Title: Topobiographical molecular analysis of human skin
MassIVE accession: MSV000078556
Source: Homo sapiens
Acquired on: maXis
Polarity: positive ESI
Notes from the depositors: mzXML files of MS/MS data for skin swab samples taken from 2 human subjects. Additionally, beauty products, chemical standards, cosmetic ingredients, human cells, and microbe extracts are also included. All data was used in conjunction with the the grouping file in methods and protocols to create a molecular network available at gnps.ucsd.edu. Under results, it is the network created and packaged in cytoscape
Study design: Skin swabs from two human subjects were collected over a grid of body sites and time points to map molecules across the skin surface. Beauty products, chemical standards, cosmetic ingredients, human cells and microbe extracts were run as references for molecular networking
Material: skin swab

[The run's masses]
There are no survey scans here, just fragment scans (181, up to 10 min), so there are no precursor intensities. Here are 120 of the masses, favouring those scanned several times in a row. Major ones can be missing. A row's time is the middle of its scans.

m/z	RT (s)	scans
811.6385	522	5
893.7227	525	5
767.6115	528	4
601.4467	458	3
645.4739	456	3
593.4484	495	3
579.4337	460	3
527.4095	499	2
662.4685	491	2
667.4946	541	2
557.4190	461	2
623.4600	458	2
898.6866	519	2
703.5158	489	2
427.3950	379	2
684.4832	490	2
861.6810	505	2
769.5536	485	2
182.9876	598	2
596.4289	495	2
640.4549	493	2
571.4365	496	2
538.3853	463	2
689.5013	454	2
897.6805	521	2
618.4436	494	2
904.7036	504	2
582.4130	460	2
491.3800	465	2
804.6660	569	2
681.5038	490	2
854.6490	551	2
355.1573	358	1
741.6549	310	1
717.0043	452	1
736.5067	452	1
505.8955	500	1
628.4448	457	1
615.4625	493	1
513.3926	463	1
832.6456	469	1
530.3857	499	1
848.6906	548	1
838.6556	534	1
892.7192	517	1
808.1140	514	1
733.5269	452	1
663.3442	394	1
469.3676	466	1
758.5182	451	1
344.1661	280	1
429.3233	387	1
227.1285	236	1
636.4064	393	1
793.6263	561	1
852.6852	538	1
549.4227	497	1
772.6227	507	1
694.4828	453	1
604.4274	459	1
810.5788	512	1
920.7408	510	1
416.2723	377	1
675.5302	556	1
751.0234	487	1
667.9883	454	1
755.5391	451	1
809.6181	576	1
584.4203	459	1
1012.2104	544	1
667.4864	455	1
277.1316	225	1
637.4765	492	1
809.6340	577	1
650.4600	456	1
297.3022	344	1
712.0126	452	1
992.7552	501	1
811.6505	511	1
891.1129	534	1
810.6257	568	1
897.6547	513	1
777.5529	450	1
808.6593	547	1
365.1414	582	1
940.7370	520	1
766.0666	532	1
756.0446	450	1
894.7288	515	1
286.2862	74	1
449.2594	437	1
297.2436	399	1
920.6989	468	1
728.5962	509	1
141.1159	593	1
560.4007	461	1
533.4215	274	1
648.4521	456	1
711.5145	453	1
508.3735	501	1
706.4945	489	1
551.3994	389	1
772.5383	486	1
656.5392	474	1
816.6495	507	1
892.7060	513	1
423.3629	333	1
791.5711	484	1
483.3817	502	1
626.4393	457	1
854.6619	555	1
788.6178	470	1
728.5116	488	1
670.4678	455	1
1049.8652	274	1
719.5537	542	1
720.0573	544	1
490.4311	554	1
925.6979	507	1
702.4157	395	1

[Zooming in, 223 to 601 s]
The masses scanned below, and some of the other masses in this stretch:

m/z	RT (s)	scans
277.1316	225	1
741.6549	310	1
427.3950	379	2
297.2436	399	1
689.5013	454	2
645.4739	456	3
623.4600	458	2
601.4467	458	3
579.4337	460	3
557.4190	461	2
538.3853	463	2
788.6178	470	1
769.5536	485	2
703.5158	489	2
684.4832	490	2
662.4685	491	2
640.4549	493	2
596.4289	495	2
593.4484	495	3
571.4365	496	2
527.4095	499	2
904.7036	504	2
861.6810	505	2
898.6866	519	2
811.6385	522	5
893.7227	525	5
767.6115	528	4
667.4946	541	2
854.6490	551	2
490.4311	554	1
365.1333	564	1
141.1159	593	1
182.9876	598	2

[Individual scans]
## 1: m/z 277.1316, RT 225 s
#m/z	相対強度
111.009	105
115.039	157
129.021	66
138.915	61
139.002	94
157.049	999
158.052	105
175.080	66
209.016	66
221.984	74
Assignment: Likely Triethyl citrate, CCOC(=O)CC(O)(CC(=O)OCC)C(=O)OCC (C12H20O7, [M+H]+). Confidence 0.71. Likely class: Carboxylic acids and derivatives.
Chance of each structure for C12H20O7 [M+H]+: Triethyl citrate, CCOC(=O)CC(O)(CC(=O)OCC)C(=O)OCC (0.71) | triethyl 1-hydroxypropane-1,2,3-tricarboxylate, CCOC(=O)CC(C(=O)OCC)C(O)C(=O)OCC (0.03) | not listed (0.26)
Assigned peaks: 115.039 C5H7O3+ | 157.049 C7H9O4+

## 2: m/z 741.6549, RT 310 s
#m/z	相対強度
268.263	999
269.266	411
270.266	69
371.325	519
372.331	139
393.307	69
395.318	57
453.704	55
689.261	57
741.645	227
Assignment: Best ion formula, uncertain: C42H85N4O6+. Confidence 0.81.
Assigned peaks: 268.263 C17H34NO+ | 741.645 precursor

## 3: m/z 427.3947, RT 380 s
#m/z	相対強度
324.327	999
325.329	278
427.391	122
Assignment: [M+H]+ of C25H50N2O3; a weak lead is carboxymethyl-dimethyl-[3-(octadecanoylamino)propyl]azanium, CCCCCCCCCCCCCCCCCC(=O)NCCC[N+](C)(C)CC(=O)[O-] or something close to it. Confidence 0.69.
Assigned peaks: 324.327 C21H42NO+ | 427.391 precursor

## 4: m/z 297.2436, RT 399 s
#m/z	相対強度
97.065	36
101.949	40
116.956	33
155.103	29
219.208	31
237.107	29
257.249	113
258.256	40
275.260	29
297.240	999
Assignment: Best ion formula, uncertain: C18H33O3+. This scan alone may not settle the call.

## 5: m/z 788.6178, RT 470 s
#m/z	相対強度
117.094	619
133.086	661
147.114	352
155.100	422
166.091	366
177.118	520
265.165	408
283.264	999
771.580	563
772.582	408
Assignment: Tentatively the lipid PC 36:1 (C44H86NO8P, [M+H]+). This scan alone may not settle the call. Confidence 0.70.
Assigned peaks: 147.114 C11H15+ | 283.264 C18H35O2+ | 771.580 C44H84O8P+ (loss of NH3) | 772.582 C43H83NO8P+ (loss of CH4)

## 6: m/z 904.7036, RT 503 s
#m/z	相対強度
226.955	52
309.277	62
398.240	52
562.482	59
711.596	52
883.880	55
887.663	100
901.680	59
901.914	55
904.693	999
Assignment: Best ion formula, uncertain: C50H99NO10P+. Confidence 0.58.
Assigned peaks: 226.955 C4H4O9P+ | 309.277 C20H37O2+ | 562.482 C35H64NO4+ | 887.663 C50H96O10P+ (loss of NH3) | 904.693 precursor

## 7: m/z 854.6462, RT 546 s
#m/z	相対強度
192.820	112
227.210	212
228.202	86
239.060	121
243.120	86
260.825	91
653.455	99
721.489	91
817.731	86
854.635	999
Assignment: Best ion formula, uncertain: C52H88NO8+. This ion alone may not settle the call.

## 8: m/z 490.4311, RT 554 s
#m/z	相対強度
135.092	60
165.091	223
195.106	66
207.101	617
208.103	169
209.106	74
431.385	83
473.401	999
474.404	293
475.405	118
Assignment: [M+NH4]+ of C31H52O3; probably alpha-TOCHOPHERYL ACETATE, CC(=O)Oc1c(C)c(C)c2c(c1C)CCC(C)(CCCC(C)CCCC(C)CCCC(C)C)O2 or a near isomer. Confidence 0.76.
Assigned peaks: 165.091 C10H13O2+ | 207.101 C12H15O3+ | 431.385 C29H51O2+ (loss of C2H5NO) | 473.401 C31H53O3+ (loss of NH3)

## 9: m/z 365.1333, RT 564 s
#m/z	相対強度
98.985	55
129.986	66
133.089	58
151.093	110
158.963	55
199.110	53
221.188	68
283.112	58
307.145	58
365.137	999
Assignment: Best ion formula, uncertain: C20H22NaO5+. This scan alone may not settle the call.

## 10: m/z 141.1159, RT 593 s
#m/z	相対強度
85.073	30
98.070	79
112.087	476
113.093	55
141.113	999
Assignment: [M+H]+ of C6H12N4; best candidate, uncertain: Methenamine, C1N2CN3CN1CN(C2)C3. Confidence 0.61.
Chance of each structure for C6H12N4 [M+H]+: Methenamine, C1N2CN3CN1CN(C2)C3 (0.61) | 1,3,5-triazatricyclo[3.3.1.03,7]nonan-7-amine, NC12CN3CN(CN1C3)C2 (0.07) | 1,3,5,7-tetrazatricyclo[5.1.1.13,5]decane, C1N2CN1CN1CN(C1)C2 (0.04) | not listed (0.28)
Assigned peaks: 98.070 C4H8N3+ (loss of C2H5N) | 112.087 C5H10N3+ (loss of CH3N) | 141.113 precursor

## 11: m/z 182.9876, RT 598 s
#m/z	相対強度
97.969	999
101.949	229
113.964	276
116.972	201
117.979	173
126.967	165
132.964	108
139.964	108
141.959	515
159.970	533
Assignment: Likely inorganic or metal-containing ion. Confidence 0.80.

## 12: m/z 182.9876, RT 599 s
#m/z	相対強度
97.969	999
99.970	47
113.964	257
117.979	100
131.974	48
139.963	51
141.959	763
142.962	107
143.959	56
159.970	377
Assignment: Likely inorganic or metal-containing ion. Confidence 0.80.

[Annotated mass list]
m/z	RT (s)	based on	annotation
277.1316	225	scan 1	likely Triethyl citrate, C12H20O7 [M+H]+, usually a lab contaminant
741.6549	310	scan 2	tentatively C42H85N4O6+
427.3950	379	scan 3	tentatively carboxymethyl-dimethyl-[3-(octadecanoylamino)propyl]azanium or an isomer, C25H50N2O3 [M+H]+, usually a lab contaminant
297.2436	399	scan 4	tentatively C18H33O3+
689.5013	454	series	probably an ethoxylated polymer, in a series with steps of C2H4O
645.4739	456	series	probably an ethoxylated polymer, in a series with steps of C2H4O
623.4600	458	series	probably an ethoxylated polymer, in a series with steps of C2H4O
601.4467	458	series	probably an ethoxylated polymer, in a series with steps of C2H4O
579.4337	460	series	probably an ethoxylated polymer, in a series with steps of C2H4O
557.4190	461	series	probably an ethoxylated polymer, in a series with steps of C2H4O
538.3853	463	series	probably an ethoxylated polymer, in a series with steps of C2H4O
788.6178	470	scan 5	tentatively PC 36:1, C44H86NO8P [M+H]+
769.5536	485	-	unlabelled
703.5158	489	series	probably an ethoxylated polymer, in a series with steps of C2H4O
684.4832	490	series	probably an ethoxylated polymer, in a series with steps of C2H4O
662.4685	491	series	probably an ethoxylated polymer, in a series with steps of C2H4O
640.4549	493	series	probably an ethoxylated polymer, in a series with steps of C2H4O
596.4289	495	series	probably an ethoxylated polymer, in a series with steps of C2H4O
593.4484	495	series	probably an ethoxylated polymer, in a series with steps of C2H4O
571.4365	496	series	probably an ethoxylated polymer, in a series with steps of C2H4O
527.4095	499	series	probably an ethoxylated polymer, in a series with steps of C2H4O
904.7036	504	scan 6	tentatively C50H99NO10P+
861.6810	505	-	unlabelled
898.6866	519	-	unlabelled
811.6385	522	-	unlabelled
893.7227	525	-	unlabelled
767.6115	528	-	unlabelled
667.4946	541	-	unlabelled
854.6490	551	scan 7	tentatively C52H88NO8+
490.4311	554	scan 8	likely alpha-TOCHOPHERYL ACETATE or an isomer, C31H52O3 [M+NH4]+
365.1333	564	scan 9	tentatively C20H22NaO5+
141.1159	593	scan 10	tentatively Methenamine, C6H12N4 [M+H]+, usually a lab contaminant
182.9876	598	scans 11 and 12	probably an inorganic or metal-containing ion